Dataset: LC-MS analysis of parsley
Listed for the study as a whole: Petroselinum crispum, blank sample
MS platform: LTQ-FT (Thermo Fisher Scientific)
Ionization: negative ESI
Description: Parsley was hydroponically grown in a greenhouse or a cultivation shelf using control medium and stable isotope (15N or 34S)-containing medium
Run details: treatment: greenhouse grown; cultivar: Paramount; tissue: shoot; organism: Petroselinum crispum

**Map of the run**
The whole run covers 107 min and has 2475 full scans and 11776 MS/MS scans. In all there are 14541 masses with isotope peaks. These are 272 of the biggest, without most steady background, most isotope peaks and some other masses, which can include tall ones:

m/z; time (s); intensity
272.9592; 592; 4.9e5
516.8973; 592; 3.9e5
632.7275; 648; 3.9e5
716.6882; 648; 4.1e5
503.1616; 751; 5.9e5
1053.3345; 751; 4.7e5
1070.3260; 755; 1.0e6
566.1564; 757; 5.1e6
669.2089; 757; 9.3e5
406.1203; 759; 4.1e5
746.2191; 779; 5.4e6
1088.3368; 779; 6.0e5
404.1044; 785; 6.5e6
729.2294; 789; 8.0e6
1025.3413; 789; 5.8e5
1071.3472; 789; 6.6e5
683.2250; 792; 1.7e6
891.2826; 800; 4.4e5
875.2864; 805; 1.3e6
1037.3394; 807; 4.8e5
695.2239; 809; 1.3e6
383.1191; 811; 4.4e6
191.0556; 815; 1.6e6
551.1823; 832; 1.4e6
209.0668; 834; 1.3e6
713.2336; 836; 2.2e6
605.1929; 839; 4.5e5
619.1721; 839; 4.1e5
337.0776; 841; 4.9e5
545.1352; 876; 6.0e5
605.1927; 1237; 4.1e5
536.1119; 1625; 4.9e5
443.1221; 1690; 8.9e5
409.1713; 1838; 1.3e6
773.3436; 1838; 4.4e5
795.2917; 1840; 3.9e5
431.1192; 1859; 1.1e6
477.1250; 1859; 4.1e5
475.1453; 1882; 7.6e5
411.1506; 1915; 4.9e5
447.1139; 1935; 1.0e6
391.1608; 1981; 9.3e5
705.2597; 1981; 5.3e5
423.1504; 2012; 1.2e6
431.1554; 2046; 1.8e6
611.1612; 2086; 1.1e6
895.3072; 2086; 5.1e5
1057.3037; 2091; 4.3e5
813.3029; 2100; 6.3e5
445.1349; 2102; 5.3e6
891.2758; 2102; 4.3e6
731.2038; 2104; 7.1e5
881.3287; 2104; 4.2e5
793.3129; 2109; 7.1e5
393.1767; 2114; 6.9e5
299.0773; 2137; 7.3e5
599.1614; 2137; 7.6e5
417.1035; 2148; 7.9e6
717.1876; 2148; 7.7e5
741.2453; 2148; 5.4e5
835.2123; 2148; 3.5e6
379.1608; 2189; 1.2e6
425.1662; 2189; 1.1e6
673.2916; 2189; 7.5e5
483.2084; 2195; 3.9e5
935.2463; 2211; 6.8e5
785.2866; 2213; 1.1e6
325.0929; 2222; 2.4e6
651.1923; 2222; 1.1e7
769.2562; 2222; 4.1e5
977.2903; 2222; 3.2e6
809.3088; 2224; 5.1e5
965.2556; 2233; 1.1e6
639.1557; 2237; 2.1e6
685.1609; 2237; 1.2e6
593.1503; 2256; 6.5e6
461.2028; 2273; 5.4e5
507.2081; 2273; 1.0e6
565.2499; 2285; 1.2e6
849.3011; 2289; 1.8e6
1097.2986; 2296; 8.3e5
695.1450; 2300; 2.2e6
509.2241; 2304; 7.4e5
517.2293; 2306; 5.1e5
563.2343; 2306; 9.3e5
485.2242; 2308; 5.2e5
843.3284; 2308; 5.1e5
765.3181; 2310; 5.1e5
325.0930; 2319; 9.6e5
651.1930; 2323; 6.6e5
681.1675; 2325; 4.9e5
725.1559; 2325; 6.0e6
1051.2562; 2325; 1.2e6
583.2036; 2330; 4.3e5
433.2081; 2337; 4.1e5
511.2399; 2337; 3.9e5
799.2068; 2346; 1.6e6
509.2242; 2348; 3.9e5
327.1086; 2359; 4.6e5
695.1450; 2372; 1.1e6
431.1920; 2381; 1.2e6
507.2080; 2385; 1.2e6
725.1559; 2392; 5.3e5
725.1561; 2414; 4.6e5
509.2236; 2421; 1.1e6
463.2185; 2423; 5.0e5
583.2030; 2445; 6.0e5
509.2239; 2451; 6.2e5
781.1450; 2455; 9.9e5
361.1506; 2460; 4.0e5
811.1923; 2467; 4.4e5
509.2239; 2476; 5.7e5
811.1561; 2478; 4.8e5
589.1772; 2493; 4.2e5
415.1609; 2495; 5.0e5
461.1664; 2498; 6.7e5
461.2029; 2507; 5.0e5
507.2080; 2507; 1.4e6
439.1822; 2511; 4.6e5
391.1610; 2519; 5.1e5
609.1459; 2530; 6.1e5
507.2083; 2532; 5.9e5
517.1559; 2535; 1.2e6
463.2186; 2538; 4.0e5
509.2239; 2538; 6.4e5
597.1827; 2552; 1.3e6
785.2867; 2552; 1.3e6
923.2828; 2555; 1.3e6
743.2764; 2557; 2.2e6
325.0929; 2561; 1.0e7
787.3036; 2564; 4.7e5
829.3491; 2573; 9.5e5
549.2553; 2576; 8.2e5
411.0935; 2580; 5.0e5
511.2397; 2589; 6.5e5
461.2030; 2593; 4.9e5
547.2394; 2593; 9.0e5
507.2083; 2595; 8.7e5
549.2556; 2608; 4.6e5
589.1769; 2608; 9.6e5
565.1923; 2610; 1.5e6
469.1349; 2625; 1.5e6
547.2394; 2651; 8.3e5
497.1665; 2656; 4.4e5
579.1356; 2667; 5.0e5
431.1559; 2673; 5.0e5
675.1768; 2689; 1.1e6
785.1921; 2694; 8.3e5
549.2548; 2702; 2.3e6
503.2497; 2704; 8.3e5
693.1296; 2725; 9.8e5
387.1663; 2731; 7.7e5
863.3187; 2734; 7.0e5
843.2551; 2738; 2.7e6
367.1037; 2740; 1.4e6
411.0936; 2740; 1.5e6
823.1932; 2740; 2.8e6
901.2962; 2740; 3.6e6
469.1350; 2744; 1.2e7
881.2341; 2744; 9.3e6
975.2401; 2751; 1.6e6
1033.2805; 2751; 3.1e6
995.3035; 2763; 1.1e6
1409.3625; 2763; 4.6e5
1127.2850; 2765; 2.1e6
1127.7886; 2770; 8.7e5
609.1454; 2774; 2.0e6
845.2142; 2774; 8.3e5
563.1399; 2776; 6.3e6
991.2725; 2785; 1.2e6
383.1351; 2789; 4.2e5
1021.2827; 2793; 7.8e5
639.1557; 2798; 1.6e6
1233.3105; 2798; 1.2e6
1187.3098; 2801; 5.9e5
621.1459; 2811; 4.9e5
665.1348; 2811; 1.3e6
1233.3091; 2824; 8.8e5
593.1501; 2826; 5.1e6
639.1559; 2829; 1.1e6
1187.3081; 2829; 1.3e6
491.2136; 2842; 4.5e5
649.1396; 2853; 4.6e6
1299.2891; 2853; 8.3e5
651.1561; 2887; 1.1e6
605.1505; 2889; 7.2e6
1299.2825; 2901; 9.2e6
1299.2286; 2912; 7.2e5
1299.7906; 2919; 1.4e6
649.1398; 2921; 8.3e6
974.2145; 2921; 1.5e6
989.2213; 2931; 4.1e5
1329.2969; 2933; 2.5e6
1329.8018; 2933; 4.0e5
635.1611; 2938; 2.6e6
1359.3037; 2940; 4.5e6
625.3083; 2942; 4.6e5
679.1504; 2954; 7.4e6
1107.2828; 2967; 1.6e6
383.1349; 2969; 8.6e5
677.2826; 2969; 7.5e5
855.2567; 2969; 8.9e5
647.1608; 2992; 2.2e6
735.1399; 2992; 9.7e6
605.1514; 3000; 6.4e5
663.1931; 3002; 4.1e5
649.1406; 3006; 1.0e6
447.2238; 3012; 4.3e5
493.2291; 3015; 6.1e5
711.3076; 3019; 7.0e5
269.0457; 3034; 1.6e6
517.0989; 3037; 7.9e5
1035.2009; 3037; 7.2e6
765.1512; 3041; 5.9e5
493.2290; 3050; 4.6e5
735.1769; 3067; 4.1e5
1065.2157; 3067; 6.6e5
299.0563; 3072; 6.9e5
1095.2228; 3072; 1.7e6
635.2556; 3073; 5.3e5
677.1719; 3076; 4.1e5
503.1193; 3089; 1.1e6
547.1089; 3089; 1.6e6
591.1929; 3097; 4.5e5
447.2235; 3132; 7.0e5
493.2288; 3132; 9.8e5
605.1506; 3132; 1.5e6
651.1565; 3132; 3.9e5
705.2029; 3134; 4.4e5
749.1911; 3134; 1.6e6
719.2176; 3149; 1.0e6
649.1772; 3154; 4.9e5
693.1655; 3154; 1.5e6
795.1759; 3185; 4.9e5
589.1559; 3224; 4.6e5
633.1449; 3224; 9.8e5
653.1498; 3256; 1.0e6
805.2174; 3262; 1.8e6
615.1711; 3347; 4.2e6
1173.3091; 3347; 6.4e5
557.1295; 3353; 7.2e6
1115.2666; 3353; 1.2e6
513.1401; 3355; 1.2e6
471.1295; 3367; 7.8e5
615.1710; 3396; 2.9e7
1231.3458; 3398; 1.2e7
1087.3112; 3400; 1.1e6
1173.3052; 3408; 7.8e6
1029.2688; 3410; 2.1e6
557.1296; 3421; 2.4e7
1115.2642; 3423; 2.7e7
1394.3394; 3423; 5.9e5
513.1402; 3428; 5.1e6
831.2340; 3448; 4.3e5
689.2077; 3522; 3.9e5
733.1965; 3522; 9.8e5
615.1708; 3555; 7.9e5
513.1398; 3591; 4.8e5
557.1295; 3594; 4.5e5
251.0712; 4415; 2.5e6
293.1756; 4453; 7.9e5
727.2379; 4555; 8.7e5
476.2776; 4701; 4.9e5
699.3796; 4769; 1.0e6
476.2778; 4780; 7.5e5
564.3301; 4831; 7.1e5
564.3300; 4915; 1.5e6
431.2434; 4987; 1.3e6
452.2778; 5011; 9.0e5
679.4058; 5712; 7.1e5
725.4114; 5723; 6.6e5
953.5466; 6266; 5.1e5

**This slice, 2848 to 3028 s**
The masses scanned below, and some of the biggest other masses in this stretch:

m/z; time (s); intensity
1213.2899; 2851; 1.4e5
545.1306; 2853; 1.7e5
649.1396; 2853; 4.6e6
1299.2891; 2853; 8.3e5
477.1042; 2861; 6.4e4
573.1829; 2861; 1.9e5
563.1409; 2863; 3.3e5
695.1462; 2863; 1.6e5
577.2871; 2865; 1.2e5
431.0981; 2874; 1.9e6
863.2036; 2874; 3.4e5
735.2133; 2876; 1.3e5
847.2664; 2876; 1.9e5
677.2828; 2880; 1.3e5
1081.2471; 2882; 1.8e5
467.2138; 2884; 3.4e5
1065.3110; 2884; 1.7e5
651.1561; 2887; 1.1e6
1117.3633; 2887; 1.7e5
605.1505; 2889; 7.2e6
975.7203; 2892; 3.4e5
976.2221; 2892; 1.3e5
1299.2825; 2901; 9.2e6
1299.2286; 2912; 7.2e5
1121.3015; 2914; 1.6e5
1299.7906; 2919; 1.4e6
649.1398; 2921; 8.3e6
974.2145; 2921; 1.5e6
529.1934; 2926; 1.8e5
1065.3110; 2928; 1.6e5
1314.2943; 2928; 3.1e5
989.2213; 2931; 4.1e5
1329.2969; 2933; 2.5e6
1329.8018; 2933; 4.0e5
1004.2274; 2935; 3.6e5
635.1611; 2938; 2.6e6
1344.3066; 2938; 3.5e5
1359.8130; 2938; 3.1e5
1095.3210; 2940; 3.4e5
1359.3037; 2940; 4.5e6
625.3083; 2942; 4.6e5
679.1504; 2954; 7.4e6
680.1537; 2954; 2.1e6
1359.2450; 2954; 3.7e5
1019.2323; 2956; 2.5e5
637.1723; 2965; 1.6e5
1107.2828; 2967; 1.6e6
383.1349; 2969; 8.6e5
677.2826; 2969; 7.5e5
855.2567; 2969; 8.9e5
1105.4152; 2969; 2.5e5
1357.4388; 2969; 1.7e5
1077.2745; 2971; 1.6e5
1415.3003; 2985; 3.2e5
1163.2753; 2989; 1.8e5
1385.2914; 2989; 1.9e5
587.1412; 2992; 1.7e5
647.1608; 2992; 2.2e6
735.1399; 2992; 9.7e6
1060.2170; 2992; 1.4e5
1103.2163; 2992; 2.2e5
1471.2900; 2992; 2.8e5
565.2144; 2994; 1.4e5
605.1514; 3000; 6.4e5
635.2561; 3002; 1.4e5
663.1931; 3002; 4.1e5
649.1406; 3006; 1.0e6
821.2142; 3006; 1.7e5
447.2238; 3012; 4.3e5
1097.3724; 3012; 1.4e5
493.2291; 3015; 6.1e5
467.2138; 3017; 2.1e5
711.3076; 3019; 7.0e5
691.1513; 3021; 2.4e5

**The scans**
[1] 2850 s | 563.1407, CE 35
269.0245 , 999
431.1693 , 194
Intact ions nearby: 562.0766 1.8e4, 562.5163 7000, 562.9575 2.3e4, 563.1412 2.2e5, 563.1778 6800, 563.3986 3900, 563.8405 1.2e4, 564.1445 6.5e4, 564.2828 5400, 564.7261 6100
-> The ion is C26H27O14-.
Assigned peaks:
- 431.1693: C23H27O8- (loss of C3O6)

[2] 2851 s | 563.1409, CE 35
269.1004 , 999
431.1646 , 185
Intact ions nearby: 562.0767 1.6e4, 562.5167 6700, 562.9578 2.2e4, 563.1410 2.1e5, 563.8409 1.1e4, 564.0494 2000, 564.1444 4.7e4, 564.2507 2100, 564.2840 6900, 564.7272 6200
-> Tentative composition C26H27O14-. This scan alone may not settle the call. Much of the strong signal is not assigned to this ion.

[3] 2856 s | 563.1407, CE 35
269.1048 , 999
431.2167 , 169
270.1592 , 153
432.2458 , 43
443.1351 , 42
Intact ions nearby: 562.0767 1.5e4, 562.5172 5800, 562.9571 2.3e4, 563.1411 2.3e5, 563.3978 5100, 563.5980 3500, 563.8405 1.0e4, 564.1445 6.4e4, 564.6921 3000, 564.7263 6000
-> Tentative composition C26H27O14-. This scan alone may not settle the call.

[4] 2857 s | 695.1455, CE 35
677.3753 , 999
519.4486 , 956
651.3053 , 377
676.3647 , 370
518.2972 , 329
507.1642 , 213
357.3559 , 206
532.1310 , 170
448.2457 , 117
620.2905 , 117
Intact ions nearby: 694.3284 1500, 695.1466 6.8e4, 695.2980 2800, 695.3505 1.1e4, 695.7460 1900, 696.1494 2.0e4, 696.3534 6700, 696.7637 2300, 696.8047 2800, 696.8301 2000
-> Tentative composition C30H31O19-. This scan alone may not settle the call. Much of the strong signal is not assigned to this ion.

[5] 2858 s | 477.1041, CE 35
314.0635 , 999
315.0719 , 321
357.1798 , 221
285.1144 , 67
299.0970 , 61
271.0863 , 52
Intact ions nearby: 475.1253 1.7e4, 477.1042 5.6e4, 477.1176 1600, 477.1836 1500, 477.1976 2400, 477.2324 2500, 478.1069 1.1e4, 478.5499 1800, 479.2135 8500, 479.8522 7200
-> Tentative composition C22H21O12-.
Assigned peaks:
- 315.0719: C13H15O9- (loss of C9H6O3)
- 314.0635: C13H14O9-•
- 285.1144: C17H17O4- (loss of C5H4O8)

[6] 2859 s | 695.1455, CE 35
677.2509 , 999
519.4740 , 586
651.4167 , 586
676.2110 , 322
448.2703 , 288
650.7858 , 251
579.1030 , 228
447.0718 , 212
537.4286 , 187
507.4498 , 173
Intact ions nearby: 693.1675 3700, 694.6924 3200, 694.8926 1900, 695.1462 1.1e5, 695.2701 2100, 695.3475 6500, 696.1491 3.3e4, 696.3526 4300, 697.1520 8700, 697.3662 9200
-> Tentative composition C30H31O19-. This scan alone may not settle the call. Much of the strong signal is not assigned to this ion.

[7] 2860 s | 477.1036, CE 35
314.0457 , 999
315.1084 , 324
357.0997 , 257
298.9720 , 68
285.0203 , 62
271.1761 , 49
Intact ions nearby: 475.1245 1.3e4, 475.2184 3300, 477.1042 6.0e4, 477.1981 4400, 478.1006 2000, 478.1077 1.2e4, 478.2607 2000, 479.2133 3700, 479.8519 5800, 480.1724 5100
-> Tentative composition C22H21O12-.

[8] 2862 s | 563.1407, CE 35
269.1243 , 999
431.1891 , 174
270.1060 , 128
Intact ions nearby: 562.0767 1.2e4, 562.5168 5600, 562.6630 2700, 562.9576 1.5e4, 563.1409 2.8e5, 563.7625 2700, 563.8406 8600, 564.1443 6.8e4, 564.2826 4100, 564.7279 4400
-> Tentative composition C26H27O14-. This ion alone may not settle the call.

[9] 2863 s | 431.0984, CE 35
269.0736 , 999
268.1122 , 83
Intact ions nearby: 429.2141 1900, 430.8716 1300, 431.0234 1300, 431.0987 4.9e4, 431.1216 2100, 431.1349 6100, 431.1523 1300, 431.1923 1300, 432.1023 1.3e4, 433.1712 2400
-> The ion is C21H19O10-. This scan alone may not settle the call. Much of the strong signal is not assigned to this ion.

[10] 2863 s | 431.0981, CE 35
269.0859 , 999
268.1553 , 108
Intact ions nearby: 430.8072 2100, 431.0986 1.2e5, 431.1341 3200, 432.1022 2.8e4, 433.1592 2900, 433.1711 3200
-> The ion is C21H19O10-. This scan alone may not settle the call.

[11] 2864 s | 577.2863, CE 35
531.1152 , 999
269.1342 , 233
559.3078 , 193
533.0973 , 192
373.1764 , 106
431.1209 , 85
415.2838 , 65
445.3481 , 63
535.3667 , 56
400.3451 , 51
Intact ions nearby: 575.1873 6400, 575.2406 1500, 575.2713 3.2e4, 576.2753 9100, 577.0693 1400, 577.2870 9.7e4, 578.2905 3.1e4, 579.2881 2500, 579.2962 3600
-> Tentative composition C27H45O13-. Much of the strong signal is not assigned to this ion.

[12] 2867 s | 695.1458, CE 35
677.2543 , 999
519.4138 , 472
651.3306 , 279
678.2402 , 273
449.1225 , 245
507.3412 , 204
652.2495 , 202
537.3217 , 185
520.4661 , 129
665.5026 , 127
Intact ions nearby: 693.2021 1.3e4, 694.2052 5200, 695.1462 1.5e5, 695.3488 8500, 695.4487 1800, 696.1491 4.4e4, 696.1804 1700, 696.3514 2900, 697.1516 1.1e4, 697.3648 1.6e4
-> Tentative composition C30H31O19-. This scan alone may not settle the call. Much of the strong signal is not assigned to this ion.

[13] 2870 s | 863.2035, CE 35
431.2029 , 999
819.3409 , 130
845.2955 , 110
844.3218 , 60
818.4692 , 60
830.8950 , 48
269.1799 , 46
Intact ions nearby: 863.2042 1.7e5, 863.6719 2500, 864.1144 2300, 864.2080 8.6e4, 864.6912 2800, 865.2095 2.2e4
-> Tentative composition C42H39O20-.
Assigned peaks:
- 431.2029: C31H27O2-

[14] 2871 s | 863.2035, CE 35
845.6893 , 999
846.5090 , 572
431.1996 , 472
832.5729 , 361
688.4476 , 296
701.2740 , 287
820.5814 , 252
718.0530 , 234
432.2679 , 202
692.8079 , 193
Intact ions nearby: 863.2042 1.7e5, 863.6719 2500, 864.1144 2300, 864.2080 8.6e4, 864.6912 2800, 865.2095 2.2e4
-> Tentative composition C42H39O20-. Much of the strong signal is not assigned to this ion.

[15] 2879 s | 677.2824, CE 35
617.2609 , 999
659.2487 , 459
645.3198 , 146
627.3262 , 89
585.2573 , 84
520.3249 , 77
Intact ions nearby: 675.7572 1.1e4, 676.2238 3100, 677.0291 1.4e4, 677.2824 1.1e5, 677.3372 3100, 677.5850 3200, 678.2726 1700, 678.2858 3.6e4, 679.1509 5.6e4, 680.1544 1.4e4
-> Mass differences fit C2H4O2 to 617.2609. No formula scored well. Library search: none.

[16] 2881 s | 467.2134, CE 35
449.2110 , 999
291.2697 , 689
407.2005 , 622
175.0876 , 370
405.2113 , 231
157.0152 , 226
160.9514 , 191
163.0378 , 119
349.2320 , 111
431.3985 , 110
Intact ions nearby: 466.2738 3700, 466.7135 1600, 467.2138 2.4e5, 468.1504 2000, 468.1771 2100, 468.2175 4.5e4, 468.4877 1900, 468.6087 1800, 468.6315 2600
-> Tentative composition C20H35O12-. This scan alone may not settle the call. Much of the strong signal is not assigned to this ion.

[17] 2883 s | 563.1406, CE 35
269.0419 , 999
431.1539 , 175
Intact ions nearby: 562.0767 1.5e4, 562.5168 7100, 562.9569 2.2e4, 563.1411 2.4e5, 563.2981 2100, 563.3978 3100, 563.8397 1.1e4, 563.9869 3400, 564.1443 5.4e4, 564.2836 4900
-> The ion is C26H27O14-. This scan alone may not settle the call.

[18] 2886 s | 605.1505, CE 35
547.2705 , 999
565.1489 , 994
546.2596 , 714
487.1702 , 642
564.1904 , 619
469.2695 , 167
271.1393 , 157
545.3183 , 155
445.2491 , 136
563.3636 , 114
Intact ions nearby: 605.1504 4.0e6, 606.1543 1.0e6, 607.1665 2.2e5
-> Tentative composition C28H29O15-. This scan alone may not settle the call. Much of the strong signal is not assigned to this ion.

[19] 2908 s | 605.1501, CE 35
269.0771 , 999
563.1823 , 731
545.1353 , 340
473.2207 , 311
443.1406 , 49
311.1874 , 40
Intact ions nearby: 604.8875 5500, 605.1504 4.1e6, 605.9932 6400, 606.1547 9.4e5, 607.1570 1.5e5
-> Tentative composition C28H29O15-. This scan alone may not settle the call. Much of the strong signal is not assigned to this ion.

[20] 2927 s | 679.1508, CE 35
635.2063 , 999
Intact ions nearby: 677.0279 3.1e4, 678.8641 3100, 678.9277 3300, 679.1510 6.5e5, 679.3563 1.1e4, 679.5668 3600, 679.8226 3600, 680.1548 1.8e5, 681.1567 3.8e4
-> The ion is C30H31O18-. This scan alone may not settle the call. Much of the strong signal is not assigned to this ion.

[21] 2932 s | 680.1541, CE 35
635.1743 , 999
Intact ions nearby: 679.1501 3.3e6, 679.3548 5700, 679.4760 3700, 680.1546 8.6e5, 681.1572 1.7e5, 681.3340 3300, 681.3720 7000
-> Tentative composition C30H31O18-. The selected precursor is its M+1 isotope peak.

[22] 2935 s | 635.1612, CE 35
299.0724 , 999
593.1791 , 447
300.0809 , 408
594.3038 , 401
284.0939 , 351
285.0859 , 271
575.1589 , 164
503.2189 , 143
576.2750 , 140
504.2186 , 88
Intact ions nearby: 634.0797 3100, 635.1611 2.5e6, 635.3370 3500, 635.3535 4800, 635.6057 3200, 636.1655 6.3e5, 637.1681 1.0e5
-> Tentative composition C29H31O16-. Much of the strong signal is not assigned to this ion.

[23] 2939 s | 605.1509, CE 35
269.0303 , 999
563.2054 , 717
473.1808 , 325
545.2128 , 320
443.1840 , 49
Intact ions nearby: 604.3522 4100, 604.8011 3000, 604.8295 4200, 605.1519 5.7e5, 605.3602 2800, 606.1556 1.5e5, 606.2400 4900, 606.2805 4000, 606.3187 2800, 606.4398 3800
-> Tentative composition C28H29O15-. This scan alone may not settle the call.
Assigned peaks:
- 473.1808: C25H29O9- (loss of C3O6)
- 269.0303: C11H9O8-
Chance of each structure for C28H32O16 [M-H-H2O]-:
- isorhamnetin-3-O-rutinoside, COc1cc(-c2oc3cc(O)cc(O)c3c(=O)c2OC2OC(COC3OC(C)C(O)C(O)C3O)C(O)C(O)C2O)ccc1O (0.11)
- not listed (0.89)

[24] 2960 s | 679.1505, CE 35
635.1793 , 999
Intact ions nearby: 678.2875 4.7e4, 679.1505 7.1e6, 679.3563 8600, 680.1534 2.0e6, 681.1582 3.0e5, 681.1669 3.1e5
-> Tentative composition C30H31O18-. This scan alone may not settle the call. Much of the strong signal is not assigned to this ion.

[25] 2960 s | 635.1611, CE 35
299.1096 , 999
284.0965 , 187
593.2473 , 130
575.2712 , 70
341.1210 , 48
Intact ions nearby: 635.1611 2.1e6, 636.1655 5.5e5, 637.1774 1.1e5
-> Tentative composition C29H31O16-. This scan alone may not settle the call.

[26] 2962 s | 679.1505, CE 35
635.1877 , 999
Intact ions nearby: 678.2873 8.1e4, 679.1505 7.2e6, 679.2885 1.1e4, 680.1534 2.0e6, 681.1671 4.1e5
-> Tentative composition C30H31O18-. This scan alone may not settle the call. Much of the strong signal is not assigned to this ion.

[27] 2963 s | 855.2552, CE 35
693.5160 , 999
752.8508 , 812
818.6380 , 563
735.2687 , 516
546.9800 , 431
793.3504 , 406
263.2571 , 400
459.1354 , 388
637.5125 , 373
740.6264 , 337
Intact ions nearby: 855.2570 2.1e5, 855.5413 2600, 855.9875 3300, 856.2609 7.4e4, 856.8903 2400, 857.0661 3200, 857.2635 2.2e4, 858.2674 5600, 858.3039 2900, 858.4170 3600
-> Tentative composition C38H47O22-. This scan alone may not settle the call. Much of the strong signal is not assigned to this ion.

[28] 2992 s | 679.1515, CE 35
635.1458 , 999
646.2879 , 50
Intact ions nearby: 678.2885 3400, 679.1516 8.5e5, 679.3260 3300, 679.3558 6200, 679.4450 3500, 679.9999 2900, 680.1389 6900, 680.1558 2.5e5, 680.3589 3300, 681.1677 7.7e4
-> Tentative composition C30H31O18-. This scan alone may not settle the call. Much of the strong signal is not assigned to this ion.

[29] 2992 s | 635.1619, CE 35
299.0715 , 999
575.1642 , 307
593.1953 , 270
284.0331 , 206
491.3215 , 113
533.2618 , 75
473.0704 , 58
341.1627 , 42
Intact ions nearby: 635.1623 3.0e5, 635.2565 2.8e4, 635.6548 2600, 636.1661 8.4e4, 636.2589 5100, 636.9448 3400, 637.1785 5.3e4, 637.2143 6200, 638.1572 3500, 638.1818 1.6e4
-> Tentative composition C29H31O16-.
Assigned peaks:
- 299.0715: C20H11O3-
- 284.0331: C15H8O6-•
Chance of each structure for C29H32O16 [M-H]-:
- Multiflorin A, CC(=O)OCC1OC(OC2C(C)OC(Oc3c(-c4ccc(O)cc4)oc4cc(O)cc(O)c4c3=O)C(O)C2O)C(O)C(O)C1O (0.10)
- CC(=O)OCC1OC(OC2C(O)C(C)OC(Oc3c(-c4ccc(O)cc4)oc4cc(O)cc(O)c4c3=O)C2O)C(O)C(O)C1O (0.04)
- not listed (0.86)

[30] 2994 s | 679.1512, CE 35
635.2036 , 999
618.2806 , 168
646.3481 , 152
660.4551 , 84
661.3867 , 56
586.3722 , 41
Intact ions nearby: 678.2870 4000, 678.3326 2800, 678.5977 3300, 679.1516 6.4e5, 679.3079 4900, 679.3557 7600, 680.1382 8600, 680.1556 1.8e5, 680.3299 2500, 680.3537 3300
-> Tentative composition C30H31O18-. This scan alone may not settle the call. Much of the strong signal is not assigned to this ion.

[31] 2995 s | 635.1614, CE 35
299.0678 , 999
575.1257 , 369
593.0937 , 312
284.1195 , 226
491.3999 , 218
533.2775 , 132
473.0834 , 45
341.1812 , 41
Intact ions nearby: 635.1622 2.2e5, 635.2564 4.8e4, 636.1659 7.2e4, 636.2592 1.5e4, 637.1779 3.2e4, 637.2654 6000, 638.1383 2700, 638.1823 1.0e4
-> Tentative composition C29H31O16-. This scan alone may not settle the call. Much of the strong signal is not assigned to this ion.

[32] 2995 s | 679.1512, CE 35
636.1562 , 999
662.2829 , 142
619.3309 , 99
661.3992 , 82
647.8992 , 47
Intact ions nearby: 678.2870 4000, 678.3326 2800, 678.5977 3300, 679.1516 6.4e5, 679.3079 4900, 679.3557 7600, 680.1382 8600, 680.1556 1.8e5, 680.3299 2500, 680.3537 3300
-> Tentative composition C30H31O18-. This scan alone may not settle the call. Much of the strong signal is not assigned to this ion.

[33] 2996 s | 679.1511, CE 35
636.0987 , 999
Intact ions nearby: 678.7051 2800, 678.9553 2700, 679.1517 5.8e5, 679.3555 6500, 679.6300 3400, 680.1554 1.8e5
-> Tentative composition C30H31O18-.
Assigned peaks:
- 636.0987: C27H24O18-•

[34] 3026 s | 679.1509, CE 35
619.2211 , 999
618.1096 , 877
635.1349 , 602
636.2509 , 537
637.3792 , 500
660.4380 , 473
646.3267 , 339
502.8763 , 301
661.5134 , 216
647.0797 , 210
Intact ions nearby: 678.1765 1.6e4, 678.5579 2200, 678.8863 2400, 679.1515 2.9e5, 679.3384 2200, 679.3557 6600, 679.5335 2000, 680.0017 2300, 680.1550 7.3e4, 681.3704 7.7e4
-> Tentative composition C30H31O18-. Much of the strong signal is not assigned to this ion.

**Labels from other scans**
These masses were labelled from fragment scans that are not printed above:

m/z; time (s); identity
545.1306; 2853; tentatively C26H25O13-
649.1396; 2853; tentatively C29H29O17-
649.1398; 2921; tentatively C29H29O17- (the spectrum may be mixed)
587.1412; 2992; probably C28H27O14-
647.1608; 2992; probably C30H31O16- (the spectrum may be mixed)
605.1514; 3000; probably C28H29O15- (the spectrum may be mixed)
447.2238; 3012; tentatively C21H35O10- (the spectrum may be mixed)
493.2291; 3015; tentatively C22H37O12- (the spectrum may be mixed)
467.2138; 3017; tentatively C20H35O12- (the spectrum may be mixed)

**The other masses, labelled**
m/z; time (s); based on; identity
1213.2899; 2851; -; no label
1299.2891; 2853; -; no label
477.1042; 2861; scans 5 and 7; tentatively C22H21O12-
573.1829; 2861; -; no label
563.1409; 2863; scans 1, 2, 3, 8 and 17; C26H27O14-
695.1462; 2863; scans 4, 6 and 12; tentatively C30H31O19- (the spectrum may be mixed)
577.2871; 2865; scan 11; tentatively C27H45O13- (the spectrum may be mixed)
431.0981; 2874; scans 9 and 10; probably C21H19O10- (the spectrum may be mixed)
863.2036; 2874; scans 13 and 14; tentatively C42H39O20-
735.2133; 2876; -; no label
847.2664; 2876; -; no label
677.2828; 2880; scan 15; no label
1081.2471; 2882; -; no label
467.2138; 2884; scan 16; tentatively C20H35O12- (the spectrum may be mixed)
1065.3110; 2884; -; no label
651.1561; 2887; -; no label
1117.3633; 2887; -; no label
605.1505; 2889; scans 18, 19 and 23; tentatively C28H29O15- (the spectrum may be mixed)
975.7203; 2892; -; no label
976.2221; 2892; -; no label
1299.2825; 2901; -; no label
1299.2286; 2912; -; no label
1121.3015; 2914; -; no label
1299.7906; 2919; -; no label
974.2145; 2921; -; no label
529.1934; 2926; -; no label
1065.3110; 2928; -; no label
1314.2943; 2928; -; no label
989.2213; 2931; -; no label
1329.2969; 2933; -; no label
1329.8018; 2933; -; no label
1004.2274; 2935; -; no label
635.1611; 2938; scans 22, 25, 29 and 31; tentatively C29H31O16- (the spectrum may be mixed)
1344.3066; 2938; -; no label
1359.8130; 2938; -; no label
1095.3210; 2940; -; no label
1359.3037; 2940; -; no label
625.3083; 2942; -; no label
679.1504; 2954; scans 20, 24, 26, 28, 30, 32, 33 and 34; probably C30H31O18- (the spectrum may be mixed)
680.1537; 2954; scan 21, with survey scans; probably an isotope peak of 679.1504
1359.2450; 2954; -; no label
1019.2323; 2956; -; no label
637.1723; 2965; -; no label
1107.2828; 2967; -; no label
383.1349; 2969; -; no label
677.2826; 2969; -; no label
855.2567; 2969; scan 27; tentatively C38H47O22- (the spectrum may be mixed)
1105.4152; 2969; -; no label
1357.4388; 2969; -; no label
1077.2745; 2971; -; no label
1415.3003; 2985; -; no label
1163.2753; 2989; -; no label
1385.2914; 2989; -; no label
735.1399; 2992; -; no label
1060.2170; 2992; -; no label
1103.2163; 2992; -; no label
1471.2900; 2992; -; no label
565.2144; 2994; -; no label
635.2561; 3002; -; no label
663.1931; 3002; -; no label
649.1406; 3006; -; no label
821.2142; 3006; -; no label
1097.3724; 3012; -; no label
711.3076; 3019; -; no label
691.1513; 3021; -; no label